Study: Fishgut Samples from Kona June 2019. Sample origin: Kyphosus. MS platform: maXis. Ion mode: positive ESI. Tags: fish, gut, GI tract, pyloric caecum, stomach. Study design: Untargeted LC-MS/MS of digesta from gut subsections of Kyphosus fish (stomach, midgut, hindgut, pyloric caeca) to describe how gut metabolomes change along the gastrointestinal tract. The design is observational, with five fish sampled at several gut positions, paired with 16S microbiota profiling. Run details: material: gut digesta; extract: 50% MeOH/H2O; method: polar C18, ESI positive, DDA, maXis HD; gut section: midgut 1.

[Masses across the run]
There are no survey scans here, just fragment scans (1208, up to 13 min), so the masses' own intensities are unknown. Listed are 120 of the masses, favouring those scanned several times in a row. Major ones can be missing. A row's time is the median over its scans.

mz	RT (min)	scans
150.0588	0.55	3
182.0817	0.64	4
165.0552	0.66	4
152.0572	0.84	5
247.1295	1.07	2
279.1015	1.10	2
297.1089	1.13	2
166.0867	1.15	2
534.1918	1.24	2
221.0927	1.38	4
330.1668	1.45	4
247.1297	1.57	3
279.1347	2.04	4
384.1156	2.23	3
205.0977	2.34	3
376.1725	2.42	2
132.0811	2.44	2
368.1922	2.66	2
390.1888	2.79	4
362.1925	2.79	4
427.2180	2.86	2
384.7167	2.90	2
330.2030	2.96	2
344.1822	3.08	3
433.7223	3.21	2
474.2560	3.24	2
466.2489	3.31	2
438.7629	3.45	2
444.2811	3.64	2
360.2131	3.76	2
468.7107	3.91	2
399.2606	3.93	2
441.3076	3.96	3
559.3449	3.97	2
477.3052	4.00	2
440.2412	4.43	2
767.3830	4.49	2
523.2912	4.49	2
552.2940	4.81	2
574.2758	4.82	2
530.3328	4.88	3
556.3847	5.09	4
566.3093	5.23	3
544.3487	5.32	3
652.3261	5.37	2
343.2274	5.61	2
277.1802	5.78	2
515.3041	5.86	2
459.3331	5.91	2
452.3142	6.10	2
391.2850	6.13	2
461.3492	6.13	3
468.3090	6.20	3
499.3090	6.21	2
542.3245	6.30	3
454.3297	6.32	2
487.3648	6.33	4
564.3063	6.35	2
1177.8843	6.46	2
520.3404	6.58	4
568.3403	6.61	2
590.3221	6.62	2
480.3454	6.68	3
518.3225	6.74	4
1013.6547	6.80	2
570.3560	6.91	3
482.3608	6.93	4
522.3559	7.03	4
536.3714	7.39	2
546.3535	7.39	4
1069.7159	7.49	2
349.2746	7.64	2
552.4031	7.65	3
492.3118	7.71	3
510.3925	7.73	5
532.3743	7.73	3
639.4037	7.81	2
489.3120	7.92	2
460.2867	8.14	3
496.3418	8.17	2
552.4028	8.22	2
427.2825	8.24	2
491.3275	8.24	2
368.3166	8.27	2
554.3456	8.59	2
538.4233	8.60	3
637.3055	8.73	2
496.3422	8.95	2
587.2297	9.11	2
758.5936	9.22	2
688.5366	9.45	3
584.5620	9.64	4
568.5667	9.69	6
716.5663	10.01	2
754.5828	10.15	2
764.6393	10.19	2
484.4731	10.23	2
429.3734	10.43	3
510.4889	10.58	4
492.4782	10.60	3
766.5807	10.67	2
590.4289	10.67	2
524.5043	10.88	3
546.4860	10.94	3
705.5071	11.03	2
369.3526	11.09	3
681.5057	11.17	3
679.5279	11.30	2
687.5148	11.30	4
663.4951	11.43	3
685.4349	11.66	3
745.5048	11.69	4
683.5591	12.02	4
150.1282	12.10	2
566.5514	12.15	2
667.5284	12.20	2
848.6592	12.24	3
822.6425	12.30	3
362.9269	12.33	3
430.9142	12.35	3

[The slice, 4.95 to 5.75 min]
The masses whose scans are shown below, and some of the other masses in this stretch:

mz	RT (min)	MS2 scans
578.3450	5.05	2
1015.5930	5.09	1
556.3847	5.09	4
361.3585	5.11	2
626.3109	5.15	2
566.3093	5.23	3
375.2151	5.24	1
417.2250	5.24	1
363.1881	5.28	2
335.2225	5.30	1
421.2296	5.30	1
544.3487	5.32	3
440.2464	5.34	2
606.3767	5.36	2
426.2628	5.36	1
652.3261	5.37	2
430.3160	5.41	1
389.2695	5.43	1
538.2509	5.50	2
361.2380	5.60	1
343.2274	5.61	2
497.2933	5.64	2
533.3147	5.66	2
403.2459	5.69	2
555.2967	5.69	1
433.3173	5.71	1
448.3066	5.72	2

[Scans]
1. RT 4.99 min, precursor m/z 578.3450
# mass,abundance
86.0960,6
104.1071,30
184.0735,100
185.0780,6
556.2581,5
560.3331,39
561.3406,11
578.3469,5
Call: C28H53NO9P+; most likely C28H52NO9P as [M+H]+. No structure assigned. Estimated probability 0.99. Class: Glycerophospholipids.
Peak formulas, by exact mass:
578.3469 = C28H53NO9P+ precursor
184.0735 = C5H15NO4P+
104.1071 = C5H14NO+
86.0960 = C5H12N+

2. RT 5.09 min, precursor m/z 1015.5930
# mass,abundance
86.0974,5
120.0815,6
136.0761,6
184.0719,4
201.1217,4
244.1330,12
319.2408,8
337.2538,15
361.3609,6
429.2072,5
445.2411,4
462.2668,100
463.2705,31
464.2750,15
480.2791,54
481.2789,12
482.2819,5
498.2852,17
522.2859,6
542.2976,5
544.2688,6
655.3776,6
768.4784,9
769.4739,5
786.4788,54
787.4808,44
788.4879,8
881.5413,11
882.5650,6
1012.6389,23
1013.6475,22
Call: Fragments with one fitting formula: 136.0761 C8H10NO+, 120.0815 C8H10N+.

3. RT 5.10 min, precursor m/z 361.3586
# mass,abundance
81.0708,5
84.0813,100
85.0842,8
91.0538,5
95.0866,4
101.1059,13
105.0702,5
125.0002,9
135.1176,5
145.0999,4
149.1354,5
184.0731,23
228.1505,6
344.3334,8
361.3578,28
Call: Tentative composition C24H45N2+. Estimated probability 0.62.
Peak formulas, by exact mass:
361.3578 = C24H45N2+ precursor
344.3334 = C24H42N+
135.1176 = C10H15+
105.0702 = C8H9+
95.0866 = C7H11+
91.0538 = C7H7+
84.0813 = C5H10N+
81.0708 = C6H9+

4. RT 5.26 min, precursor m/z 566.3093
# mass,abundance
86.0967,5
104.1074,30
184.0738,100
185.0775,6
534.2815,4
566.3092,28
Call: Tentative composition C26H49NO10P+. Estimated probability 0.63.
Peak formulas, by exact mass:
566.3092 = C26H49NO10P+ precursor
184.0738 = C5H15NO4P+
104.1074 = C5H14NO+
86.0967 = C5H12N+

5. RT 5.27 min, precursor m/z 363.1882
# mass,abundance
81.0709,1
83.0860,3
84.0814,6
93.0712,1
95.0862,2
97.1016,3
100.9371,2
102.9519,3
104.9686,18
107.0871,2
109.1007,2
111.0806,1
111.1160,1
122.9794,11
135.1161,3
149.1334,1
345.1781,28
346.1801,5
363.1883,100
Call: Losses from the precursor: H2O to 345.1781. Fragments with one fitting formula: 97.1016 C7H13+, 95.0862 C7H11+, 84.0814 C5H10N+, 83.0860 C6H11+. Possible markers: 84.0814 (lysine or pipecolate immonium).

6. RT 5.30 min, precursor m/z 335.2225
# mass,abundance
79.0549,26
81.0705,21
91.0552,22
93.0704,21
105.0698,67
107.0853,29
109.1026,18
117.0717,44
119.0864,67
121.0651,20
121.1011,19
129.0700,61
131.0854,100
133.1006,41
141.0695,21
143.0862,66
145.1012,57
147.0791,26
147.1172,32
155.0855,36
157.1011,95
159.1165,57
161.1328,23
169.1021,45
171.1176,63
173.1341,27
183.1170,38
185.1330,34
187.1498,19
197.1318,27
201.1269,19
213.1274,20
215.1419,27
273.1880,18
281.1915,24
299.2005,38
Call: Composition C20H31O4+; not identified further. Estimated probability 1.00.
Peak formulas, by exact mass:
299.2005 = C20H27O2+
281.1915 = C20H25O+
201.1269 = C14H17O+
185.1330 = C14H17+
183.1170 = C14H15+
171.1176 = C13H15+
169.1021 = C13H13+
161.1328 = C12H17+
159.1165 = C12H15+
157.1011 = C12H13+
155.0855 = C12H11+
147.1172 = C11H15+
145.1012 = C11H13+
143.0862 = C11H11+
141.0695 = C11H9+
133.1006 = C10H13+
131.0854 = C10H11+
129.0700 = C10H9+
121.1011 = C9H13+
121.0651 = C8H9O+
119.0864 = C9H11+
107.0853 = C8H11+
105.0698 = C8H9+
93.0704 = C7H9+
91.0552 = C7H7+
81.0705 = C6H9+
79.0549 = C6H7+

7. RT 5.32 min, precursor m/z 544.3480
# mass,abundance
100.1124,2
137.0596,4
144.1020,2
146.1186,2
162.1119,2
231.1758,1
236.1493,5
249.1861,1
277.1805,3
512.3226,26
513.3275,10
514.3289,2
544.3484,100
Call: Losses from the precursor: CH4O to 512.3226. Fragments with one fitting formula: 144.1020 C7H14NO2+, 100.1124 C6H14N+.

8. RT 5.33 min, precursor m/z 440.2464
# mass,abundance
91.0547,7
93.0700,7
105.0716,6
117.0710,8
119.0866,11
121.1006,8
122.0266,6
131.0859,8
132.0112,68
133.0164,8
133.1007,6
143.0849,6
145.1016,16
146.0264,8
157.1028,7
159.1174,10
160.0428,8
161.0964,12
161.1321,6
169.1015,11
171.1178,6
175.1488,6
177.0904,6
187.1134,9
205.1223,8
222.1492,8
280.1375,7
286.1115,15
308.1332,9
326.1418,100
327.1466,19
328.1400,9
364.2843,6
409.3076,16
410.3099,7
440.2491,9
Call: Tentative composition C23H38NO5S+. Estimated probability 0.54.
Peak formulas, by exact mass:
440.2491 = C23H38NO5S+ precursor
364.2843 = C22H38NO3+
326.1418 = C16H24NO4S+
308.1332 = C16H22NO3S+
286.1115 = C13H20NO4S+
280.1375 = C15H22NO2S+
222.1492 = C13H20NO2+
205.1223 = C13H17O2+
175.1488 = C13H19+
171.1178 = C13H15+
169.1015 = C13H13+
161.1321 = C12H17+
161.0964 = C11H13O+
160.0428 = C6H10NO2S+
159.1174 = C12H15+
146.0264 = C5H8NO2S+
145.1016 = C11H13+
143.0849 = C11H11+
133.1007 = C10H13+
132.0112 = C4H6NO2S+
131.0859 = C10H11+
122.0266 = C3H8NO2S+
121.1006 = C9H13+
119.0866 = C9H11+
117.0710 = C9H9+
93.0700 = C7H9+
91.0547 = C7H7+

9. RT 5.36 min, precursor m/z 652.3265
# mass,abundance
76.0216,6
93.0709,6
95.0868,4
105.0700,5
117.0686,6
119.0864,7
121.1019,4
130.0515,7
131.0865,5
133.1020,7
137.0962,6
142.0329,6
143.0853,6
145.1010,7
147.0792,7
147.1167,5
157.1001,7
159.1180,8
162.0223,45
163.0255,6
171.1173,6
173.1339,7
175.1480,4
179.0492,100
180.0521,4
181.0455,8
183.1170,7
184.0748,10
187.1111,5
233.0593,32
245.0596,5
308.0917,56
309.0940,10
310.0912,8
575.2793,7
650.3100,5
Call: C32H50N3O9S+; most likely C32H49N3O9S as [M+H]+. No structure assigned. Estimated probability 0.85. Class: Carboxylic acids and derivatives.
Possible structures for C32H49N3O9S [M+H]+ (probability):
0.11 CCC=CCC=CCC(O)C(C=CC=CC=CCCCCCC(=O)O)SCC(NC(=O)CCC(N)C(=O)O)C(=O)NCC(=O)O (in silico)
0.08 CCCCCCCc1ccc(CC=CC(SCC(NC(=O)CCC(N)C(=O)O)C(=O)NCC(=O)O)C(O)CCCC(=O)O)cc1
0.04 CCC=CCC(=O)CC(C=CCC=CCC=CCCCCCC(=O)O)SCC(NC(=O)CCC(N)C(=O)O)C(=O)NCC(=O)O
0.03 CCC=CCC=CC(CC(=O)CC=CCC=CCCCCCC(=O)O)SCC(NC(=O)CCC(N)C(=O)O)C(=O)NCC(=O)O
0.74 something else
Peak formulas, by exact mass:
575.2793 = C30H43N2O7S+
310.0912 = C18H16NO2S+
184.0748 = C4H14N3O3S+
183.1170 = C14H15+
181.0455 = C4H9N2O6+
175.1480 = C13H19+
171.1173 = C13H15+
162.0223 = C5H8NO3S+
159.1180 = C12H15+
147.1167 = C11H15+
145.1010 = C11H13+
143.0853 = C11H11+
142.0329 = C6H8NOS+
137.0962 = C9H13O+
133.1020 = C10H13+
131.0865 = C10H11+
121.1019 = C9H13+
119.0864 = C9H11+
105.0700 = C8H9+
93.0709 = C7H9+
76.0216 = C2H6NS+

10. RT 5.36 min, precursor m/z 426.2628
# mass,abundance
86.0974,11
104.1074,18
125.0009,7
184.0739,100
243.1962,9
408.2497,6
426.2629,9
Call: [M+H]+ of LPC 11:0, C19H40NO7P (rule-based lipid annotation).
Peak formulas, by exact mass:
426.2629 = C19H41NO7P+ precursor
243.1962 = C14H27O3+
184.0739 = C5H15NO4P+
125.0009 = C2H6O4P+
104.1074 = C5H14NO+
86.0974 = C5H12N+

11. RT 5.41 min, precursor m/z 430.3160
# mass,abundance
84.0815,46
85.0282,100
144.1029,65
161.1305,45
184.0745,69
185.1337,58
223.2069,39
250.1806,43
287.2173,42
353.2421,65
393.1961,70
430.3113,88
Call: [M+H]+ of CAR 16:1;O2, C23H43NO6 (rule-based lipid annotation).
Peak formulas, by exact mass:
223.2069 = C15H27O+
185.1337 = C14H17+
144.1029 = C7H14NO2+
85.0282 = C4H5O2+
84.0815 = C5H10N+

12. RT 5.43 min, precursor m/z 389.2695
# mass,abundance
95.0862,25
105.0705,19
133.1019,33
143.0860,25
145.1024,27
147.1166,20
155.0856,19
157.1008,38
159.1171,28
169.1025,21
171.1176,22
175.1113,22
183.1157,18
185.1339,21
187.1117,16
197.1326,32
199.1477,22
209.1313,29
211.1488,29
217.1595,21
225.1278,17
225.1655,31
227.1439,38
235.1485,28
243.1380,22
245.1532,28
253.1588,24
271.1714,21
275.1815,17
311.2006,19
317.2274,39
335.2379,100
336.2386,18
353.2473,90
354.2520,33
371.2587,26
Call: Composition C24H37O4+; not identified further. Estimated probability 1.00. Class: Steroids and steroid derivatives.
Peak formulas, by exact mass:
371.2587 = C24H35O3+
353.2473 = C24H33O2+
335.2379 = C24H31O+
317.2274 = C24H29+
311.2006 = C21H27O2+
245.1532 = C16H21O2+
243.1380 = C16H19O2+
227.1439 = C16H19O+
217.1595 = C15H21O+
211.1488 = C16H19+
199.1477 = C15H19+
197.1326 = C15H17+
187.1117 = C13H15O+
175.1113 = C12H15O+
171.1176 = C13H15+
169.1025 = C13H13+
159.1171 = C12H15+
157.1008 = C12H13+
155.0856 = C12H11+
147.1166 = C11H15+
145.1024 = C11H13+
143.0860 = C11H11+
133.1019 = C10H13+
105.0705 = C8H9+
95.0862 = C7H11+

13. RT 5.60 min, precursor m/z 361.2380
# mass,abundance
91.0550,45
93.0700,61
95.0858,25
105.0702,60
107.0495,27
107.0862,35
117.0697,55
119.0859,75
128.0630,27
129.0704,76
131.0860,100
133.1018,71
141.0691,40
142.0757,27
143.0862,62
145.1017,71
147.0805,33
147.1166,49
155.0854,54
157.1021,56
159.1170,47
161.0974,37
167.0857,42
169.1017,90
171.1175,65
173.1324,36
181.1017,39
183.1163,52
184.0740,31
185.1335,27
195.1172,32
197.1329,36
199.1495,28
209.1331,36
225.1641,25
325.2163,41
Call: Losses from the precursor: 2 H2O to 325.2163. Formula candidates: C22H33O4+, score 0.90. If C22H33O4+: fragments: 325.2163 C22H29O2+, 225.1641 C17H21+, 199.1495 C15H19+, 197.1329 C15H17+, 195.1172 C15H15+, 185.1335 C14H17+, 183.1163 C14H15+, 181.1017 C14H13+, 173.1324 C13H17+, 171.1175 C13H15+, 169.1017 C13H13+, 167.0857 C13H11+, 161.0974 C11H13O+, 159.1170 C12H15+, 157.1021 C12H13+, 155.0854 C12H11+, 147.1166 C11H15+, 147.0805 C10H11O+, 145.1017 C11H13+, 143.0862 C11H11+, 133.1018 C10H13+, 131.0860 C10H11+, 129.0704 C10H9+, 119.0859 C9H11+, 117.0697 C9H9+, 107.0862 C8H11+, 107.0495 C7H7O+, 105.0702 C8H9+, 95.0858 C7H11+, 93.0700 C7H9+, 91.0550 C7H7+.

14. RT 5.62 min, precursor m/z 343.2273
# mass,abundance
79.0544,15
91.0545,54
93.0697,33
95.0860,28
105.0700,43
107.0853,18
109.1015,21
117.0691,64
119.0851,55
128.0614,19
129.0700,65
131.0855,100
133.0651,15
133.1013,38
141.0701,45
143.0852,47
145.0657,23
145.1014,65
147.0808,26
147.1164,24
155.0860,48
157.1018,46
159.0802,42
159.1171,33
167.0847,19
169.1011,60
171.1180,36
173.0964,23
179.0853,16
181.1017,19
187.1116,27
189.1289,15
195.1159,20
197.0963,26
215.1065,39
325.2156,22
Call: Composition C22H31O3+; not identified further. Estimated probability 1.00.
Peak formulas, by exact mass:
325.2156 = C22H29O2+
215.1065 = C14H15O2+
197.0963 = C14H13O+
187.1116 = C13H15O+
181.1017 = C14H13+
179.0853 = C14H11+
173.0964 = C12H13O+
171.1180 = C13H15+
169.1011 = C13H13+
159.1171 = C12H15+
159.0802 = C11H11O+
157.1018 = C12H13+
155.0860 = C12H11+
147.1164 = C11H15+
147.0808 = C10H11O+
145.1014 = C11H13+
145.0657 = C10H9O+
143.0852 = C11H11+
141.0701 = C11H9+
133.1013 = C10H13+
133.0651 = C9H9O+
131.0855 = C10H11+
129.0700 = C10H9+
128.0614 = C10H8+•
119.0851 = C9H11+
109.1015 = C8H13+
107.0853 = C8H11+
105.0700 = C8H9+
95.0860 = C7H11+
93.0697 = C7H9+
91.0545 = C7H7+
79.0544 = C6H7+

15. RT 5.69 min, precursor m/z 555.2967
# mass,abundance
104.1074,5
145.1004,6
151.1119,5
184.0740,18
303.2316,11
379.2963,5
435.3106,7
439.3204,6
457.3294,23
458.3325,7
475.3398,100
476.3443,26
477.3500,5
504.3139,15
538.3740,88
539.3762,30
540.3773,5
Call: C27H48NaO8S+; most likely C27H48O8S as [M+Na]+. No structure assigned. Estimated probability 0.97. Class: Steroids and steroid derivatives.
Peak formulas, by exact mass:
475.3398 = C27H48NaO5+
457.3294 = C27H46NaO4+
303.2316 = C20H31O2+
151.1119 = C10H15O+

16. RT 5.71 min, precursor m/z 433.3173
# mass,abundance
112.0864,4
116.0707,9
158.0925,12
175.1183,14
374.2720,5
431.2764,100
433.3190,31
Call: Fragments with one fitting formula: 158.0925 C6H12N3O2+, 116.0707 C5H10NO2+.

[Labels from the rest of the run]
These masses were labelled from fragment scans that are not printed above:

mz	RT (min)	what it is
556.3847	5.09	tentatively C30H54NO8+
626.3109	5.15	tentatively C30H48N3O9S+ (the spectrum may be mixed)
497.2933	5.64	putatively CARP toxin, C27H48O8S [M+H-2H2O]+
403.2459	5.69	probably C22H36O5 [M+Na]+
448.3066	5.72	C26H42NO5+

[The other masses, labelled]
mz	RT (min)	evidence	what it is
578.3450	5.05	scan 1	probably C28H52NO9P [M+H]+
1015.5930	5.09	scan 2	unassigned
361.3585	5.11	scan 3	tentatively C24H45N2+
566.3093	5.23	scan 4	tentatively C26H49NO10P+
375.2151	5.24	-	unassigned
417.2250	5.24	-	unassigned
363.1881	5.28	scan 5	unassigned
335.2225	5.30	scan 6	C20H31O4+
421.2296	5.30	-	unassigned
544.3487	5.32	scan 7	unassigned
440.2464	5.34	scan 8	tentatively C23H38NO5S+
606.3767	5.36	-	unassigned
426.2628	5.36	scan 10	LPC 11:0, C19H40NO7P [M+H]+
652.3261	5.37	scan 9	probably C32H49N3O9S [M+H]+
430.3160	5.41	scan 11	CAR 16:1;O2, C23H43NO6 [M+H]+
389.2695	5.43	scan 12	C24H37O4+
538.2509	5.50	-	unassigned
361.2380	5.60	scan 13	unassigned
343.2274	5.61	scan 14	C22H31O3+
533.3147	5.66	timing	probably [M+H]+ of the molecule that gives 555.2967 (C27H48O8S)
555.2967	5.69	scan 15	probably C27H48O8S [M+Na]+
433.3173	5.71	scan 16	unassigned

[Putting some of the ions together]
- At 5.69 min, 2 masses probably come from one molecule, C27H48O8S: 555.2967 [M+Na]+ and 533.3147 [M+H]+.